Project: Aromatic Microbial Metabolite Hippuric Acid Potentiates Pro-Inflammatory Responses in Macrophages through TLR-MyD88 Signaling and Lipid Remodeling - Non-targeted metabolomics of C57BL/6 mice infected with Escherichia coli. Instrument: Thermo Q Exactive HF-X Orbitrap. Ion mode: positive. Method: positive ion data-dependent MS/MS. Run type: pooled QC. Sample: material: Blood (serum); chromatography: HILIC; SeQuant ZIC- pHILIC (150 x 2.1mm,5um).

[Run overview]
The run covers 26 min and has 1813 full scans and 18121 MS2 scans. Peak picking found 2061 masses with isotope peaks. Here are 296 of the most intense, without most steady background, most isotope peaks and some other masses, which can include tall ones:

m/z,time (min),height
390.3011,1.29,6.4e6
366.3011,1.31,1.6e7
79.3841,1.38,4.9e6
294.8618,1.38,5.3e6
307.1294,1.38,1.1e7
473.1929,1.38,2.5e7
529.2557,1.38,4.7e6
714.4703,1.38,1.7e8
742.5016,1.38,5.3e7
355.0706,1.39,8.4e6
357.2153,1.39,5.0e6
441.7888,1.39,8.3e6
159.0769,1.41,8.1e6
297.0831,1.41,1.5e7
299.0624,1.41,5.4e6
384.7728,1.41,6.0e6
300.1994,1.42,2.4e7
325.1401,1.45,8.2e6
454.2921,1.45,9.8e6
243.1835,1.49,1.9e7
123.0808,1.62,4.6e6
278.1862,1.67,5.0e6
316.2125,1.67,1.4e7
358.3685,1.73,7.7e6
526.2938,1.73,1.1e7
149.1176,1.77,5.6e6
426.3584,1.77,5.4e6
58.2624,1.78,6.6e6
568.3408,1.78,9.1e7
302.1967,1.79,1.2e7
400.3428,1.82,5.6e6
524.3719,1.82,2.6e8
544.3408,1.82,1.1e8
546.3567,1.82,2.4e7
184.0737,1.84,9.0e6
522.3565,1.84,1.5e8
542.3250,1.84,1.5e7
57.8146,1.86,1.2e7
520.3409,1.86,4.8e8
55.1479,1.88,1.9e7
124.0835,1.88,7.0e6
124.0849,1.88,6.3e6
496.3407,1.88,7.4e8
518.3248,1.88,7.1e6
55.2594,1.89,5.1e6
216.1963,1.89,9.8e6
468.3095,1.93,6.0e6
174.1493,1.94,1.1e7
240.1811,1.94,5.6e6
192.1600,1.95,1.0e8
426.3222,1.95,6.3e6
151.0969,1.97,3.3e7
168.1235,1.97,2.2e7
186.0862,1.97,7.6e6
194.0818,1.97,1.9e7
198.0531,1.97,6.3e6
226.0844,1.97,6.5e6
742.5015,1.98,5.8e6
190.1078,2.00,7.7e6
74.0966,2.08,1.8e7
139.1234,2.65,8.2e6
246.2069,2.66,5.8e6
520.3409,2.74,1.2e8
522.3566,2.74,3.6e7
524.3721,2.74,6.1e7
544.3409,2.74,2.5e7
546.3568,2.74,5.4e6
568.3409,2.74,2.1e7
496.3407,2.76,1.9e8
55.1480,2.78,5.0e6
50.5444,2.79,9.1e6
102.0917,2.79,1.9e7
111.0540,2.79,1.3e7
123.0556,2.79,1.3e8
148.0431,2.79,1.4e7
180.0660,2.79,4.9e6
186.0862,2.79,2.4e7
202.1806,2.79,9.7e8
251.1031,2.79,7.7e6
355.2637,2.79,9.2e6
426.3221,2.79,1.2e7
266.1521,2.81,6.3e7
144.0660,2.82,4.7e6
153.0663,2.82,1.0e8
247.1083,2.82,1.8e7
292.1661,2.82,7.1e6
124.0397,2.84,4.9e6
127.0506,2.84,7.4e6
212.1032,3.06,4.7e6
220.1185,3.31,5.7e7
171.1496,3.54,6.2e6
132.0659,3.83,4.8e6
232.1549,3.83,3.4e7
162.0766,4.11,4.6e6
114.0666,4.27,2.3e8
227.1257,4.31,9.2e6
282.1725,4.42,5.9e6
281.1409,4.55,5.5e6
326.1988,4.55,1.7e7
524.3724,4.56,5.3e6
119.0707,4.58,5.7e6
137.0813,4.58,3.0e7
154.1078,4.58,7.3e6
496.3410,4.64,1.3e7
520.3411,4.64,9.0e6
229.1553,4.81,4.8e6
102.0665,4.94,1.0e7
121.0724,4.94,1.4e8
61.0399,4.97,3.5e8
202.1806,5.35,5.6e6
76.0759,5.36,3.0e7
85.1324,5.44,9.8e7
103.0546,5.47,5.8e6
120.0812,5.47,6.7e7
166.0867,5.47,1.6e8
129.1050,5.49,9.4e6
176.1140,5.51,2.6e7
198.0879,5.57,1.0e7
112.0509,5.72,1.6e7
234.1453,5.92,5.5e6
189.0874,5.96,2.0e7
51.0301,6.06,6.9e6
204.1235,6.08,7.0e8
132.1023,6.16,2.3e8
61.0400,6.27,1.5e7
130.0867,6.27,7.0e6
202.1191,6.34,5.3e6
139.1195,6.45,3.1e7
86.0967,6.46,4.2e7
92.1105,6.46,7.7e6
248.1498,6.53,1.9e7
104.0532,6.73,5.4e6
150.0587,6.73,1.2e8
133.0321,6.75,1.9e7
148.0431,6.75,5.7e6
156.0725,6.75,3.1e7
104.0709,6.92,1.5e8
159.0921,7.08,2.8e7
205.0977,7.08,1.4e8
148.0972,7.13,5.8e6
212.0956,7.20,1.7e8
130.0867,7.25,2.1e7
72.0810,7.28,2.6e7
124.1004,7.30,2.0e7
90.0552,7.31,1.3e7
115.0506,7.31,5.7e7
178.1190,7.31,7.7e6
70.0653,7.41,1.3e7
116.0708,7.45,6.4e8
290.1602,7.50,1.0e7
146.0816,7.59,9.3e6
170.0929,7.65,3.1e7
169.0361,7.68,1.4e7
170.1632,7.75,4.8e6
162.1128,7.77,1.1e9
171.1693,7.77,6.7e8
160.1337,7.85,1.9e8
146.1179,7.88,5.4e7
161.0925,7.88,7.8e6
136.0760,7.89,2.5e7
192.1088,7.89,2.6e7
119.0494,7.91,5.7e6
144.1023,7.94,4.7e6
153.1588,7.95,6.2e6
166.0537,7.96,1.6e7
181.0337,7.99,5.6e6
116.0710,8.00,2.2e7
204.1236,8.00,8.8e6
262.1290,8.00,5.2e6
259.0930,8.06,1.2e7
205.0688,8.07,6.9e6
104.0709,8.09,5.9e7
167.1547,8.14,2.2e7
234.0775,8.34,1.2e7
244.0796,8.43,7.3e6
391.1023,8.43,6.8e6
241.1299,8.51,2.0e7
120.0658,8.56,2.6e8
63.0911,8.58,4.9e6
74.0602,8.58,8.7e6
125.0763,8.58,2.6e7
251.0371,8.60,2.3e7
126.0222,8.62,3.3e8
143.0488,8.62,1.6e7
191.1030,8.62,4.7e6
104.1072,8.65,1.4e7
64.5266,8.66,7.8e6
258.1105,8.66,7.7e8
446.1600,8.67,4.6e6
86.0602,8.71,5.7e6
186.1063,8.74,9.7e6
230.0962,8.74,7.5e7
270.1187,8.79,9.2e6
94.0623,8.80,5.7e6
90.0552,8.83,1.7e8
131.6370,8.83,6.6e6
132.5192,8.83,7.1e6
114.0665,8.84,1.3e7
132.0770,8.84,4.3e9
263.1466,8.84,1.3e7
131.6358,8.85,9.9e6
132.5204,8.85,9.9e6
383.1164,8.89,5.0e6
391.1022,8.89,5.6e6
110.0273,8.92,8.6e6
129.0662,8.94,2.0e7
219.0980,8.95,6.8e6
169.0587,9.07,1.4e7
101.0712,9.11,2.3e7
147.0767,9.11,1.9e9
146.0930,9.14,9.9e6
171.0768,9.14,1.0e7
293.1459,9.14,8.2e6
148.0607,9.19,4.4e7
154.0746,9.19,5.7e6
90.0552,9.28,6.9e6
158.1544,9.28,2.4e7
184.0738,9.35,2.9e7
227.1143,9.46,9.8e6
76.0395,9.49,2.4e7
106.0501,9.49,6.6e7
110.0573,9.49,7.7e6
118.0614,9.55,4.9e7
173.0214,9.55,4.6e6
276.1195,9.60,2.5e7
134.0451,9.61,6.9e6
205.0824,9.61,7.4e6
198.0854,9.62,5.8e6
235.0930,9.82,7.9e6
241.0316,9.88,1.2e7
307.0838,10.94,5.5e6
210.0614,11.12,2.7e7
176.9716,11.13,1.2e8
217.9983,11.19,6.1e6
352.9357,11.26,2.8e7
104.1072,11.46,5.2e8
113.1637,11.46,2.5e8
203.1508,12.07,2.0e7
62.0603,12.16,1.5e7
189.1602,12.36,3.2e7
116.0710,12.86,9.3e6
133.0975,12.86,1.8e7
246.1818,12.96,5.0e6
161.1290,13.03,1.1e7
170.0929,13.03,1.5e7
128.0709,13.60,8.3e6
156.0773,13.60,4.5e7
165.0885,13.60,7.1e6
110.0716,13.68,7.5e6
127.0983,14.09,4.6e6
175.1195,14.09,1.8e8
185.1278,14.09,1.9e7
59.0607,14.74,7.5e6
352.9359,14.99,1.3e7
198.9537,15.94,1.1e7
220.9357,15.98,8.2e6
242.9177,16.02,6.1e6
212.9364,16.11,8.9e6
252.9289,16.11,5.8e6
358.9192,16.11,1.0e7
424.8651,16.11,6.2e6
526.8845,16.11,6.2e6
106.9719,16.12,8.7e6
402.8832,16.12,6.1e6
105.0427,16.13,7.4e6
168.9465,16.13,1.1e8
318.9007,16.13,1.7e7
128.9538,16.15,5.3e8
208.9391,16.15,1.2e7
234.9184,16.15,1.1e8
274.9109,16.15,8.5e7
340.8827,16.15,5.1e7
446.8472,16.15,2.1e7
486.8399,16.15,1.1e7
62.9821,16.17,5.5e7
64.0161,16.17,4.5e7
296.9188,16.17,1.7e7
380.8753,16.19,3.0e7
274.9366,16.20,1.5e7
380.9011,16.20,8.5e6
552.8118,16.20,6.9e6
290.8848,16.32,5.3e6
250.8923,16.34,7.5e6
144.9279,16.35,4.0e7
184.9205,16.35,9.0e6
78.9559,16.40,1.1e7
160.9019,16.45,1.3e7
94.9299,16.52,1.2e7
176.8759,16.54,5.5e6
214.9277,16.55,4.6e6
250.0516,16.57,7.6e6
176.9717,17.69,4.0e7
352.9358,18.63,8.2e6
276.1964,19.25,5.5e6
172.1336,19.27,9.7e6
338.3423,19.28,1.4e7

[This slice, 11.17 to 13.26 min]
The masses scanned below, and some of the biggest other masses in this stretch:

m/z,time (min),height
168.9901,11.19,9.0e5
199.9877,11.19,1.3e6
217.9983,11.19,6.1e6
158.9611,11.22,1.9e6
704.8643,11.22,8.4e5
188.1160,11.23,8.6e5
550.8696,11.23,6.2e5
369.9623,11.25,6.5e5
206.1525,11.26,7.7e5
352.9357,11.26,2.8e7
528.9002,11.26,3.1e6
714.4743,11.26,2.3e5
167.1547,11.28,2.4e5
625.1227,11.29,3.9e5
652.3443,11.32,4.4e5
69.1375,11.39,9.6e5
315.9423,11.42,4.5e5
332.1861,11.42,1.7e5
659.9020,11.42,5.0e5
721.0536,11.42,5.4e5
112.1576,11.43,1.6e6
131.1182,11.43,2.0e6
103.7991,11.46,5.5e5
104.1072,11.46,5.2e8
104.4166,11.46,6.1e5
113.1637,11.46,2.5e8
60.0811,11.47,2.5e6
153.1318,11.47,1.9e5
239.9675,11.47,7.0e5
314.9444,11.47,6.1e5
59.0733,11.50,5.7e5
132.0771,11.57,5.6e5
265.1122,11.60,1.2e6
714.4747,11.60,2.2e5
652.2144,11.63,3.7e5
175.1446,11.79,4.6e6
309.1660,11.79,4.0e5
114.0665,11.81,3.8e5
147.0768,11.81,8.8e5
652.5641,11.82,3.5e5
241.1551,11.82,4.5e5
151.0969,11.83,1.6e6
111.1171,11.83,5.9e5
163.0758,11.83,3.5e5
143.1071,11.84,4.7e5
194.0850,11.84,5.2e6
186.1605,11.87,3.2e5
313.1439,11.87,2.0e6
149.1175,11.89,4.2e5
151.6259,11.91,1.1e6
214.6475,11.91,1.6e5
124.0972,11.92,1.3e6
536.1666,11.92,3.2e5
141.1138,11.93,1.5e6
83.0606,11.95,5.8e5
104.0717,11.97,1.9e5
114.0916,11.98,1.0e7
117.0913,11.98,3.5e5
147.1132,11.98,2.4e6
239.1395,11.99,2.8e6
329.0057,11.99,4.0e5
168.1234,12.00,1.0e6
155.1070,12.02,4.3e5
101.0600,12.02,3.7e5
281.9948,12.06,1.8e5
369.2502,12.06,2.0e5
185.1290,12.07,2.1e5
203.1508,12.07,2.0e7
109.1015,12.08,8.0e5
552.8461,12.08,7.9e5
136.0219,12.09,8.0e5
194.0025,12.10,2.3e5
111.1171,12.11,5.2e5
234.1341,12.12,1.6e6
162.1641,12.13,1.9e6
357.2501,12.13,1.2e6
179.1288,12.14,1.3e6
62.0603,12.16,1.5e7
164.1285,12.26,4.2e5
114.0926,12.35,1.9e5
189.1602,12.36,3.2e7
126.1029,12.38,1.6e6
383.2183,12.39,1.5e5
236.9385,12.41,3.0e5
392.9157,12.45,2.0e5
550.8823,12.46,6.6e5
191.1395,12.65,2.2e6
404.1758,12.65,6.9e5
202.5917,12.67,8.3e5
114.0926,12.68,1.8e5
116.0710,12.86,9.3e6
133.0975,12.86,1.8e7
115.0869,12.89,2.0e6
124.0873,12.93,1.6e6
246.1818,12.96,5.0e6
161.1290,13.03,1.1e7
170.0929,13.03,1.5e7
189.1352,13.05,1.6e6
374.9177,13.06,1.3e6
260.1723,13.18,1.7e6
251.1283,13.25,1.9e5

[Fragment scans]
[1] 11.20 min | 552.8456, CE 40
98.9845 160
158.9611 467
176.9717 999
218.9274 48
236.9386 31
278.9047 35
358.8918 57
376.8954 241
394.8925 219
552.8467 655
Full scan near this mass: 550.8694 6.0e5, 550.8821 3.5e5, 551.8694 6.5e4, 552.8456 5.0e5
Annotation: Likely inorganic or metal-containing ion. Estimated probability 0.80.

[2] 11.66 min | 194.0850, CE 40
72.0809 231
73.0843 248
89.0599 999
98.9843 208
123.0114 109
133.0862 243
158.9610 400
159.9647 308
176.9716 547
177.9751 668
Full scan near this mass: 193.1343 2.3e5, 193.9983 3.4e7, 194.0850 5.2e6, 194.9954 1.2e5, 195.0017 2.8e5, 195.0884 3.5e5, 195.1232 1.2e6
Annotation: Composition C7H16NO3S+; not identified further. Another ion of the same compound would help confirm this. Some main peaks are unassigned, so the spectrum may be mixed. The spectrum may be mixed.

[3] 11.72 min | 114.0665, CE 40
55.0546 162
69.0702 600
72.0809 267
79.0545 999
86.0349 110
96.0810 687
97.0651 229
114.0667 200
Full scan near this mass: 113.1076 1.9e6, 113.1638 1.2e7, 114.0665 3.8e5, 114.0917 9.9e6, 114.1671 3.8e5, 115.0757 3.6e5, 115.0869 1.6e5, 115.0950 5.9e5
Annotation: Ion formula probably C4H8N3O+. The spectrum may be mixed.

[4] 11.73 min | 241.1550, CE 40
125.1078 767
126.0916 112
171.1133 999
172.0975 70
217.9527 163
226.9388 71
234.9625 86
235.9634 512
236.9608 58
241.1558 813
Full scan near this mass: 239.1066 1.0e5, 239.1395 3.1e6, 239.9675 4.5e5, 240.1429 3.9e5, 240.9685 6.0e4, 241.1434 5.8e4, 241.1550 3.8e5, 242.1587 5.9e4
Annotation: Ion formula probably C12H21N2O3+. Estimated probability 0.64.
Peak formulas, by exact mass: 125.1078 = C7H13N2+; 126.0916 = C7H12NO+; 171.1133 = C8H15N2O2+; 172.0975 = C8H14NO3+; 241.1558 = C12H21N2O3+ (precursor)

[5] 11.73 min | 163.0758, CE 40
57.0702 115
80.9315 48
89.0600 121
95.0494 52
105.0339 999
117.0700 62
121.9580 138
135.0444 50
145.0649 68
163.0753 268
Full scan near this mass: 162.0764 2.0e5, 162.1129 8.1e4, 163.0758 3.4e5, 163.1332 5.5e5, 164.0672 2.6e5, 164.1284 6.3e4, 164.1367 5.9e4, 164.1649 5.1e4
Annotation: C10H11O2+; most likely C10H10O2 as [M+H]+. No structure assigned. Estimated probability 0.91.
Ranked candidates for C10H10O2 [M+H]+: Allyl benzoate, C=CCOC(=O)c1ccccc1, p=41%; Benzoylacetone, CC(=O)CC(=O)c1ccccc1, p=19%; cyclopropyl benzoate, O=C(OC1CC1)c1ccccc1, p=7%; not listed, p=33%
Peak formulas, by exact mass: 95.0494 = C6H7O+; 105.0339 = C7H5O+; 117.0700 = C9H9+; 135.0444 = C8H7O2+; 145.0649 = C10H9O+; 163.0753 = C10H11O2+ (precursor)

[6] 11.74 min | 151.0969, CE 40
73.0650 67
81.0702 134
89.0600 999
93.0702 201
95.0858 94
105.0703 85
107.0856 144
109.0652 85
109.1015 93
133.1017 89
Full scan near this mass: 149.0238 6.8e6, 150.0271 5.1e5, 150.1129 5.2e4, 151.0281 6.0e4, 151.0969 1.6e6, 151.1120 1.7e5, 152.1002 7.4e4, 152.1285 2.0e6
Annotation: C6H15O4+; most likely C6H14O4 as [M+H]+. No structure assigned. Estimated probability 0.99.
Ranked candidates for C6H14O4 [M+H]+: Triethylene glycol, OCCOCCOCCO, p=51%; not listed, p=49%
Peak formulas, by exact mass: 73.0650 = C4H9O+; 89.0600 = C4H9O2+

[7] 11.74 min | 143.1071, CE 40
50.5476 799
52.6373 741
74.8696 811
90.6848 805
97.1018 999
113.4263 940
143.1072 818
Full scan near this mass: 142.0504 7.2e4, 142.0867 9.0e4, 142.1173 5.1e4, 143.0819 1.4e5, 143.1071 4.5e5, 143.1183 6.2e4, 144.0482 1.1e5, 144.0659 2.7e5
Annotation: Composition C8H15O2+; not identified further. This scan alone may not settle the call.

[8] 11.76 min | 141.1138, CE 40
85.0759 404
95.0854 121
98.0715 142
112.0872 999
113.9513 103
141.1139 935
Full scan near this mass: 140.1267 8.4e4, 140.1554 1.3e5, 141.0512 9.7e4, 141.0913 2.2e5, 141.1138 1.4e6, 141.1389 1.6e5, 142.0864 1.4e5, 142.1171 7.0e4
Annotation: [M+H]+ of C6H12N4; probably Methenamine, C1N2CN3CN1CN(C2)C3 or a near isomer. Estimated probability 0.80. Likely class: Diazinanes.
Ranked candidates for C6H12N4 [M+H]+: Methenamine, C1N2CN3CN1CN(C2)C3, p=37%; 1,3,5,7-tetrazatricyclo[5.1.1.13,5]decane, C1N2CN1CN1CN(C1)C2, p=9%; 1,2,3,4,5,6,7,8-octahydropyrazino[2,3-b]pyrazine, C1CNC2=C(N1)NCCN2, p=3%; not listed, p=51%
Peak formulas, by exact mass: 85.0759 = C4H9N2+; 98.0715 = C4H8N3+; 112.0872 = C5H10N3+; 141.1139 = C6H13N4+ (precursor)

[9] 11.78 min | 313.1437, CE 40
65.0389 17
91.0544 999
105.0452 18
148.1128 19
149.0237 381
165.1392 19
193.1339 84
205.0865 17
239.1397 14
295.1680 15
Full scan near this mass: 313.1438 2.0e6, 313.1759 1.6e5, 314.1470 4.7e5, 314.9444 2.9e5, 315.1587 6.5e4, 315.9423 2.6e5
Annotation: [M+H]+ of C19H20O4; probably Benzyl butyl phthalate, CCCCOC(=O)c1ccccc1C(=O)OCc1ccccc1 or a near isomer. Estimated probability 0.86.
Peak formulas, by exact mass: 91.0544 = C7H7+; 149.0237 = C8H5O3+

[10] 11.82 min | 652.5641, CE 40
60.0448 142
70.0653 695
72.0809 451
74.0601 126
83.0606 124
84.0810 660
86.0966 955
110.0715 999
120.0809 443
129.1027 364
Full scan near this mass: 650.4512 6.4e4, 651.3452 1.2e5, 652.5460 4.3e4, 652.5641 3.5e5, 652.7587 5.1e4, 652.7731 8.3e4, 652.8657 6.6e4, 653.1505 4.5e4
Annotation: Tentative formulas, best first: C38H74N3O5+ 0.57. Under C38H74N3O5+: fragments: 129.1027 C6H13N2O+, 120.0809 C8H10N+, 110.0715 C5H8N3+, 86.0966 C5H12N+, 84.0810 C5H10N+, 83.0606 C4H7N2+, 74.0601 C3H8NO+, 72.0809 C4H10N+, 70.0653 C4H8N+, 60.0448 C2H6NO+.

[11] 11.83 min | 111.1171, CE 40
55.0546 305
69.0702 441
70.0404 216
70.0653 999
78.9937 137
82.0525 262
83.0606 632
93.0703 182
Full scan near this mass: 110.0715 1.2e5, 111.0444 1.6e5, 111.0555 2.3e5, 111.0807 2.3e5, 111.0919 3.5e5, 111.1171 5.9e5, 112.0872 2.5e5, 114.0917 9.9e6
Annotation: Neutral losses: C3H6 to 69.0702, C4H8 to 55.0546. Low-mass fragments fit 69.0702 C5H9+, 55.0546 C4H7+. The spectrum may be mixed.

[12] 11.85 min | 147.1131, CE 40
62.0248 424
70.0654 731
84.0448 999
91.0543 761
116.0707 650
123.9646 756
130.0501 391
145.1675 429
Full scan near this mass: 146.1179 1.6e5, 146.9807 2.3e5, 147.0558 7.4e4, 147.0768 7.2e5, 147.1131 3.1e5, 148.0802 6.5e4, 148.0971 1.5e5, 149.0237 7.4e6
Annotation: Composition C6H15N2O2+; not identified further. The spectrum may be mixed.

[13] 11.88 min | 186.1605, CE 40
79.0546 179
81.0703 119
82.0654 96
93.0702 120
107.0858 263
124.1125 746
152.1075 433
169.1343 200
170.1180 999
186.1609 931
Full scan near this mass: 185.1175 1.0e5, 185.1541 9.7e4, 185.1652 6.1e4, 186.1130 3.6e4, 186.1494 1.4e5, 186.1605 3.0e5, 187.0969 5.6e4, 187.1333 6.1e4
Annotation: Neutral losses: NH3 to 169.1343. Low-mass fragments fit 169.1343 C9H17N2O+, 124.1125 C8H14N+, 82.0654 C5H8N+, 81.0703 C6H9+.

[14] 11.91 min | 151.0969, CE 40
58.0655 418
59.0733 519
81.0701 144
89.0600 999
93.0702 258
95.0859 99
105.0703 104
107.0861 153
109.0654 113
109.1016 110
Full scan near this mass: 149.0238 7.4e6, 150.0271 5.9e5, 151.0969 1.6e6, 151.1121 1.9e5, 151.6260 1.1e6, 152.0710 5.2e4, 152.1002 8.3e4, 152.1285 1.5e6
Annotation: [M+H]+ of C6H14O4; best candidate, uncertain: Triethylene glycol, OCCOCCOCCO.

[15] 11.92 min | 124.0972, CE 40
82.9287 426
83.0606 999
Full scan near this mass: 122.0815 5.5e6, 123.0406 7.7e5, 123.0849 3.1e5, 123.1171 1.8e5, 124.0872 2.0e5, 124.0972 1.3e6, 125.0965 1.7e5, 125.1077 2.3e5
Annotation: Ion formula probably C4H14NO3+. Another ion of the same compound would help confirm this.

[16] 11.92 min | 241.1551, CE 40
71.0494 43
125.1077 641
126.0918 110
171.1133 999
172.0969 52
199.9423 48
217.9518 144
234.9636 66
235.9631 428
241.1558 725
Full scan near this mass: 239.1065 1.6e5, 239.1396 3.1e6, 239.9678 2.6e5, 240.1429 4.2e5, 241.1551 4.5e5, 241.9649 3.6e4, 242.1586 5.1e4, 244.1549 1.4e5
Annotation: Ion formula probably C12H21N2O3+. Estimated probability 0.64.
Peak formulas, by exact mass: 71.0494 = C4H7O+; 125.1077 = C7H13N2+; 126.0918 = C7H12NO+; 171.1133 = C8H15N2O2+; 172.0969 = C8H14NO3+; 241.1558 = C12H21N2O3+ (precursor)

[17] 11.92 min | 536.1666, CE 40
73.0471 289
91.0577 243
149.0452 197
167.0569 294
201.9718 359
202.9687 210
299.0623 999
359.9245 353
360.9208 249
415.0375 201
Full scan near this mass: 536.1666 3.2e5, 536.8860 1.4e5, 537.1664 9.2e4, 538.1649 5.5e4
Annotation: Likely siloxane background ion. Estimated probability 0.95.

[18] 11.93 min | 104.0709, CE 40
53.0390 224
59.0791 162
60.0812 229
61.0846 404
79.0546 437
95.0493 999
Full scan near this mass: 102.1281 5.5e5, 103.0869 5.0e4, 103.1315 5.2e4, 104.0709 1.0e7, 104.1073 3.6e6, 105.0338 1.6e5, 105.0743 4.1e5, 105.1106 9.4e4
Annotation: Ion formula probably C4H10NO2+. This scan alone may not settle the call. Some main peaks are unassigned, so the spectrum may be mixed.

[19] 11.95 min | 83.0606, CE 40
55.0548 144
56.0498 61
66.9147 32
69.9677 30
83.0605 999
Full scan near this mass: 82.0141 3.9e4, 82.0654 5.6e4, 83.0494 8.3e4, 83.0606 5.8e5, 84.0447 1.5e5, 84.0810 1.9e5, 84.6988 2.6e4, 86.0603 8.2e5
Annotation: C4H7N2+; most likely C4H6N2 as [M+H]+. No structure assigned.

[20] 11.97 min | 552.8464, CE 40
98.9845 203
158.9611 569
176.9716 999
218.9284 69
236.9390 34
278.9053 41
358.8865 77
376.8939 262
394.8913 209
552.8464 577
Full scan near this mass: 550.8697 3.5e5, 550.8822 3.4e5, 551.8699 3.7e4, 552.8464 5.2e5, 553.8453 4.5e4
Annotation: Likely inorganic or metal-containing ion. Estimated probability 0.80.

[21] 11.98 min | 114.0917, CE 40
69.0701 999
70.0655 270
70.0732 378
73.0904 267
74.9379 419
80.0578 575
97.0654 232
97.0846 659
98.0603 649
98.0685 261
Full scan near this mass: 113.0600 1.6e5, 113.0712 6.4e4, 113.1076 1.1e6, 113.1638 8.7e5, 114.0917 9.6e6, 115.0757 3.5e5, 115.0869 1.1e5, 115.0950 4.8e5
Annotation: C6H12NO+; most likely C6H11NO as [M+H]+. No structure assigned. Some main peaks are unassigned, so the spectrum may be mixed.

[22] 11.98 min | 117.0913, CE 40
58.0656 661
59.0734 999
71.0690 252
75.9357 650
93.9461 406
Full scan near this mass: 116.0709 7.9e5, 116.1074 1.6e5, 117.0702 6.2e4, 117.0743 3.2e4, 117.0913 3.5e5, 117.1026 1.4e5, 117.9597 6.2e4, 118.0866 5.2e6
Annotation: Ion formula probably C6H13O2+. Some main peaks are unassigned, so the spectrum may be mixed.

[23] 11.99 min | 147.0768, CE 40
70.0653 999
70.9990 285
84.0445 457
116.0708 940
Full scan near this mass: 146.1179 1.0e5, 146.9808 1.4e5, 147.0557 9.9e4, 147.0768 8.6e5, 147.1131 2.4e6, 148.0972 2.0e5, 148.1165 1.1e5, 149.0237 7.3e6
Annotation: Composition C5H11N2O3+; not identified further. Estimated probability 0.99.
Peak formulas, by exact mass: 70.0653 = C4H8N+; 84.0445 = C4H6NO+

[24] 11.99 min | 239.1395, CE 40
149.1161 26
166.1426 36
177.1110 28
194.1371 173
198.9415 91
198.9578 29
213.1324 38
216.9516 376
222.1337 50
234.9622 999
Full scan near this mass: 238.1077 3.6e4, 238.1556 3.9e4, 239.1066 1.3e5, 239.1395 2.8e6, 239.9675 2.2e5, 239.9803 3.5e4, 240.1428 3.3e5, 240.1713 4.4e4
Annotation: Composition C12H19N2O3+; not identified further. Another ion of the same compound would help confirm this. Some main peaks are unassigned, so the spectrum may be mixed.

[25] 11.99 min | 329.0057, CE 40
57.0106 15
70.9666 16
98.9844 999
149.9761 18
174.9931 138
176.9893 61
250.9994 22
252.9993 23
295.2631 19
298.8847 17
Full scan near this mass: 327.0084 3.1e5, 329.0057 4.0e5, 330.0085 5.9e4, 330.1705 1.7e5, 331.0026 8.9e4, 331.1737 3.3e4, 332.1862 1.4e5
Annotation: Tentative formulas, best first: C6H11N4O8P2+ 0.12.

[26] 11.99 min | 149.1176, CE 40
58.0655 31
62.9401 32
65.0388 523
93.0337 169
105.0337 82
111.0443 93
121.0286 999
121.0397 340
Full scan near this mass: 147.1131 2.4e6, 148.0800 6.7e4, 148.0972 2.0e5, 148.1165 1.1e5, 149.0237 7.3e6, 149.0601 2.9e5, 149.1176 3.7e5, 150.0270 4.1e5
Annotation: Ion formula probably C7H17O3+. The spectrum may be mixed.

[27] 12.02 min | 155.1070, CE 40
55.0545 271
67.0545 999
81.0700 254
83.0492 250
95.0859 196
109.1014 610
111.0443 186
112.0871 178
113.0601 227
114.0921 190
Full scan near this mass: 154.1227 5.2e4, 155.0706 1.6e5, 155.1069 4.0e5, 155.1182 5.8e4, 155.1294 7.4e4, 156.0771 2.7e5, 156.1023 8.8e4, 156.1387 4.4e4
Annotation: C9H15O2+; most likely C9H14O2 as [M+H]+. No structure assigned. Estimated probability 0.85.
Peak formulas, by exact mass: 55.0545 = C4H7+; 67.0545 = C5H7+; 81.0700 = C6H9+; 83.0492 = C5H7O+; 95.0859 = C7H11+; 109.1014 = C8H13+; 111.0443 = C6H7O2+; 113.0601 = C6H9O2+

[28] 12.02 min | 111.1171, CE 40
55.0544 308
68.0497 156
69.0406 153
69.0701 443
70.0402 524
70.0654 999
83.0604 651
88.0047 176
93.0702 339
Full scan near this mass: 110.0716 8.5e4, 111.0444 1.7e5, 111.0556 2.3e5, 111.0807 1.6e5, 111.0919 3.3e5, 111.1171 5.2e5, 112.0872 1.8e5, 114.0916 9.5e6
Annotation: Neutral losses: C3H6 to 69.0701, C4H8 to 55.0544. Low-mass fragments fit 69.0701 C5H9+, 55.0544 C4H7+. The spectrum may be mixed.

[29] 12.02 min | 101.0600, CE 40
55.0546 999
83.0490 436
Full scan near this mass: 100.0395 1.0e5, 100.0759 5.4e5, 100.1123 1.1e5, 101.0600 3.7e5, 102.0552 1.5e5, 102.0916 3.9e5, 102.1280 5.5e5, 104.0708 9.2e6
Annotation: C5H9O2+; most likely C5H8O2 as [M+H]+. No structure assigned. This scan alone may not settle the call. Estimated probability 0.79.
Ranked candidates for C5H8O2 [M+H]+: 5-valerolactone, O=C1CCCCO1, p=43%; Gamma-Valerolactone, CC1CCC(=O)O1, p=9%; 1-(1-hydroxycyclopropyl)ethanone, CC(=O)C1(O)CC1, p=4%; not listed, p=44%
Peak formulas, by exact mass: 55.0546 = C4H7+; 83.0490 = C5H7O+

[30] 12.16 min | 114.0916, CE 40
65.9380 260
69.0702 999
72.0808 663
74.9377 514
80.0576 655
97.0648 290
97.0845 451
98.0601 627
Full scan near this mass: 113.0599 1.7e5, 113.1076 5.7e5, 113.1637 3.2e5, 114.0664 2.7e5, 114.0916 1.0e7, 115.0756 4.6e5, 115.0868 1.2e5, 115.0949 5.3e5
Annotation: C6H12NO+; most likely C6H11NO as [M+H]+. No structure assigned. Estimated probability 0.96.
Ranked candidates for C6H11NO [M+H]+: Caprolactam, OC1=NCCCCC1, p=7%; 5-iminohexan-2-one, CC(=N)CCC(C)=O, p=3%; not listed, p=90%
Peak formulas, by exact mass: 69.0702 = C5H9+; 72.0808 = C4H10N+; 97.0648 = C6H9O+; 98.0601 = C5H8NO+

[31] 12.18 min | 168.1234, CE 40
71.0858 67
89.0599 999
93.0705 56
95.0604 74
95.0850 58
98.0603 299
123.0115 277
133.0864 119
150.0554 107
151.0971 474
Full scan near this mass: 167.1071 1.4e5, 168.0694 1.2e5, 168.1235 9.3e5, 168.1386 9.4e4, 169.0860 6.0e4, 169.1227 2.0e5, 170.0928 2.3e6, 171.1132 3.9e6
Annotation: Composition C6H18NO4+; not identified further. Estimated probability 1.00.
Peak formulas, by exact mass: 71.0858 = C5H11+; 89.0599 = C4H9O2+; 133.0864 = C6H13O3+; 151.0971 = C6H15O4+

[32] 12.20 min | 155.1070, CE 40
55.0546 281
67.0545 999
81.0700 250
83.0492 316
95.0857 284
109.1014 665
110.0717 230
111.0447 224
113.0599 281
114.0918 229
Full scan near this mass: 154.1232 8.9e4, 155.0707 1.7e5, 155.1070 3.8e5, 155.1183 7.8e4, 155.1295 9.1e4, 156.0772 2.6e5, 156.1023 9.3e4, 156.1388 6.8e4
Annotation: Composition C9H15O2+; not identified further. Estimated probability 1.00.
Peak formulas, by exact mass: 55.0546 = C4H7+; 67.0545 = C5H7+; 81.0700 = C6H9+; 83.0492 = C5H7O+; 95.0857 = C7H11+; 109.1014 = C8H13+; 111.0447 = C6H7O2+; 113.0599 = C6H9O2+

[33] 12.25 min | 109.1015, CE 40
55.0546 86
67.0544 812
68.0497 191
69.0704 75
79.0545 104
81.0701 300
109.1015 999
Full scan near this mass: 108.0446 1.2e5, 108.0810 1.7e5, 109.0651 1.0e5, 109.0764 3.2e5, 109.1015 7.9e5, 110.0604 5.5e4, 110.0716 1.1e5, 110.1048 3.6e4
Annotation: Composition C8H13+; not identified further. Estimated probability 1.00.
Peak formulas, by exact mass: 55.0546 = C4H7+; 67.0544 = C5H7+; 69.0704 = C5H9+; 79.0545 = C6H7+; 81.0701 = C6H9+; 109.1015 = C8H13+ (precursor)

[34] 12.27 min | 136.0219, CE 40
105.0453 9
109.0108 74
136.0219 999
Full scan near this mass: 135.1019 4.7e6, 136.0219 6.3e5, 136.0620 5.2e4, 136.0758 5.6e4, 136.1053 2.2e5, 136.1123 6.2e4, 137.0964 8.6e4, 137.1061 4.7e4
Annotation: Composition C7H6NS+; not identified further. Estimated probability 0.99.
Peak formulas, by exact mass: 109.0108 = C6H5S+; 136.0219 = C7H6NS+ (precursor)

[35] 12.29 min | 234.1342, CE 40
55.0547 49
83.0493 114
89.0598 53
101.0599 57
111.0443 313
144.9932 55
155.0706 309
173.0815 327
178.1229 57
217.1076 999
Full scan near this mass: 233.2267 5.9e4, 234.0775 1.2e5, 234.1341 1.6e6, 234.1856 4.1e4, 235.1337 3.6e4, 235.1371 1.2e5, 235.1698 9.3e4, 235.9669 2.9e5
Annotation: Composition C10H20NO5+; not identified further. Estimated probability 1.00.
Peak formulas, by exact mass: 55.0547 = C4H7+; 83.0493 = C5H7O+; 89.0598 = C4H9O2+; 101.0599 = C5H9O2+; 111.0443 = C6H7O2+; 155.0706 = C8H11O3+; 173.0815 = C8H13O4+; 217.1076 = C10H17O5+

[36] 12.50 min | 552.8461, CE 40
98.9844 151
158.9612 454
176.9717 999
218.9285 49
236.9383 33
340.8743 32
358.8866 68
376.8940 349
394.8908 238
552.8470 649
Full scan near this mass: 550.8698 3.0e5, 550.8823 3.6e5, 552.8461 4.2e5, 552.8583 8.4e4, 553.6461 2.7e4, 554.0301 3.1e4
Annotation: Likely inorganic or metal-containing ion. Estimated probability 0.80.

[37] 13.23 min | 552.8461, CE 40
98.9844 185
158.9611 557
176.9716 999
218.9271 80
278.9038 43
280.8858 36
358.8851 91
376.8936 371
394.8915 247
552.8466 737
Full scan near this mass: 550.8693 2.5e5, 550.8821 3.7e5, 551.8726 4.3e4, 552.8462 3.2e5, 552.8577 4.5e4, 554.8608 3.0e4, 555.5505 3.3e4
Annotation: Likely inorganic or metal-containing ion. Estimated probability 0.80.

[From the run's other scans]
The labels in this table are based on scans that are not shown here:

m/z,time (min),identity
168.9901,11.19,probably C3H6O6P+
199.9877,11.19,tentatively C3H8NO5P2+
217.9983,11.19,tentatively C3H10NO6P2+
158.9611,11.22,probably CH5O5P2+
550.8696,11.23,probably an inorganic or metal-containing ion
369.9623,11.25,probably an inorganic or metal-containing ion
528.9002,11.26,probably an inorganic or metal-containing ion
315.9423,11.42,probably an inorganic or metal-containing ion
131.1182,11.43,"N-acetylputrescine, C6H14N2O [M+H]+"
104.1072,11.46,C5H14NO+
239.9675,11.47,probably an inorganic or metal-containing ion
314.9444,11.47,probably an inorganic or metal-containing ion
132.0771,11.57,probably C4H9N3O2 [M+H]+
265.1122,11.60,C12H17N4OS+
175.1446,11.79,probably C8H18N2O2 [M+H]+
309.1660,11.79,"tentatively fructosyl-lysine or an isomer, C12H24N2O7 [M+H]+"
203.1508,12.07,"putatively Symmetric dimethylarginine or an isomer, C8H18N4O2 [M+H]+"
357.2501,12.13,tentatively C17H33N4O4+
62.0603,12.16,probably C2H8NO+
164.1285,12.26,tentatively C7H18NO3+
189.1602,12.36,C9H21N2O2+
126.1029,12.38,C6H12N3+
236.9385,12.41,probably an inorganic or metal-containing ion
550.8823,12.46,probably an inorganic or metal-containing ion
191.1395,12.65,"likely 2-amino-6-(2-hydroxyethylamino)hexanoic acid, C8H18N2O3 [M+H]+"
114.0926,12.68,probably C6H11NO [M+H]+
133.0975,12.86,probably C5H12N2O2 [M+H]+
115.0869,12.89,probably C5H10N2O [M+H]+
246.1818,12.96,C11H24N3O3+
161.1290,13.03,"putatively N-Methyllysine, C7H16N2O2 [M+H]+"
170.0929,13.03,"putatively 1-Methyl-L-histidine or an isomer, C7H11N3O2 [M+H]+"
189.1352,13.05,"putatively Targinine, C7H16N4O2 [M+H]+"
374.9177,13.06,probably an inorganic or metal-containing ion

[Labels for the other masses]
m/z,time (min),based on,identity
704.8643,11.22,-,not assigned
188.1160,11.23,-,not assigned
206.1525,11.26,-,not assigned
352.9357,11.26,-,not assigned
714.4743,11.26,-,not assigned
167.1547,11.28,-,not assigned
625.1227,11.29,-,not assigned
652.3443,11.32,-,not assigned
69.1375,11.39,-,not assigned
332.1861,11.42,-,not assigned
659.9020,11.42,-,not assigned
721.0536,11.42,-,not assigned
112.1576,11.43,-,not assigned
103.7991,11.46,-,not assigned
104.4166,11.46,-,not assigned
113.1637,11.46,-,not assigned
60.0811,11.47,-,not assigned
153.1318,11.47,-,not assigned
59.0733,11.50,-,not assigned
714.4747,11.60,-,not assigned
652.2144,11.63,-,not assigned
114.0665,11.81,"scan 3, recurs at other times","tentatively C4H8N3O+ (the spectrum may be mixed) (perhaps background, or a peak's tail)"
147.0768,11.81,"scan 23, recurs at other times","C5H11N2O3+ (perhaps background, or a peak's tail)"
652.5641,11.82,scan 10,not assigned
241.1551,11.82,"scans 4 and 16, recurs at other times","tentatively C12H21N2O3+ (perhaps background, or a peak's tail)"
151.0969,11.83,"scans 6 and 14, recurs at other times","tentatively Triethylene glycol, C6H14O4 [M+H]+, usually a lab contaminant (perhaps background, or a peak's tail)"
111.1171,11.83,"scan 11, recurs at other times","not assigned (perhaps background, or a peak's tail)"
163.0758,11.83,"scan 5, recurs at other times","probably C10H10O2 [M+H]+ (perhaps background, or a peak's tail)"
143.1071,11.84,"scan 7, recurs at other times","probably C8H15O2+ (perhaps background, or a peak's tail)"
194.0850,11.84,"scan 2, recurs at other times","probably C7H16NO3S+ (the spectrum may be mixed) (perhaps background, or a peak's tail)"
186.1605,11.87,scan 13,not assigned
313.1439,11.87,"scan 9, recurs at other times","likely Benzyl butyl phthalate or an isomer, C19H20O4 [M+H]+, usually a lab contaminant (perhaps background, or a peak's tail)"
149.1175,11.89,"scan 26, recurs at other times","tentatively C7H17O3+ (the spectrum may be mixed) (perhaps background, or a peak's tail)"
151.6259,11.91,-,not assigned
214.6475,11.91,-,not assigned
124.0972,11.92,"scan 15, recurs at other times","tentatively C4H14NO3+ (perhaps background, or a peak's tail)"
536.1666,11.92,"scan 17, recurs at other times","probably a siloxane background ion (perhaps background, or a peak's tail)"
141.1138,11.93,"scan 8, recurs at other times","likely Methenamine or an isomer, C6H12N4 [M+H]+, usually a lab contaminant (perhaps background, or a peak's tail)"
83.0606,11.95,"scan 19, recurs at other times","probably C4H6N2 [M+H]+ (perhaps background, or a peak's tail)"
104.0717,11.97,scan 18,tentatively C4H10NO2+ (the spectrum may be mixed)
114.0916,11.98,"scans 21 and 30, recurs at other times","probably C6H11NO [M+H]+ (the spectrum may be mixed) (perhaps background, or a peak's tail)"
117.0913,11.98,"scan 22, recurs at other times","tentatively C6H13O2+ (the spectrum may be mixed) (perhaps background, or a peak's tail)"
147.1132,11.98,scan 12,probably C6H15N2O2+ (the spectrum may be mixed)
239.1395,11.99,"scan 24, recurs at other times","probably C12H19N2O3+ (the spectrum may be mixed) (perhaps background, or a peak's tail)"
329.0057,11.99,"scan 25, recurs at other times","not assigned (perhaps background, or a peak's tail)"
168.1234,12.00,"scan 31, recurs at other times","C6H18NO4+ (perhaps background, or a peak's tail)"
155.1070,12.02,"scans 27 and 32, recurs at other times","probably C9H14O2 [M+H]+ (perhaps background, or a peak's tail)"
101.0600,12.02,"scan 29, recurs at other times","probably C5H8O2 [M+H]+ (perhaps background, or a peak's tail)"
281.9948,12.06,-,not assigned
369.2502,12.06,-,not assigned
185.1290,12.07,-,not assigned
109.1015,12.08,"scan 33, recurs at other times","C8H13+ (perhaps background, or a peak's tail)"
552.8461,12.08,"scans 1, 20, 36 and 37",probably an inorganic or metal-containing ion
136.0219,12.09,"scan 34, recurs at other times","C7H6NS+ (perhaps background, or a peak's tail)"
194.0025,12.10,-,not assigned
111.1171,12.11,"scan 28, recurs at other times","not assigned (perhaps background, or a peak's tail)"
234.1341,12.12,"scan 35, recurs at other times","C10H20NO5+ (perhaps background, or a peak's tail)"
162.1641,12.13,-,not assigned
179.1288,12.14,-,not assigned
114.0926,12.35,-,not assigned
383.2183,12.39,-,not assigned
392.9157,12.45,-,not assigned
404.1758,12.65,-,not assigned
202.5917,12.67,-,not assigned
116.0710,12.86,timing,probably [M+H-NH3]+ of the molecule that gives 133.0975 (C5H12N2O2)
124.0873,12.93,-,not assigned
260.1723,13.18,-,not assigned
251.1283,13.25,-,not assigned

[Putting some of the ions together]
- At 12.86 min, 2 masses probably come from one molecule, C5H12N2O2: 133.0975 [M+H]+ and 116.0710 [M+H-NH3]+.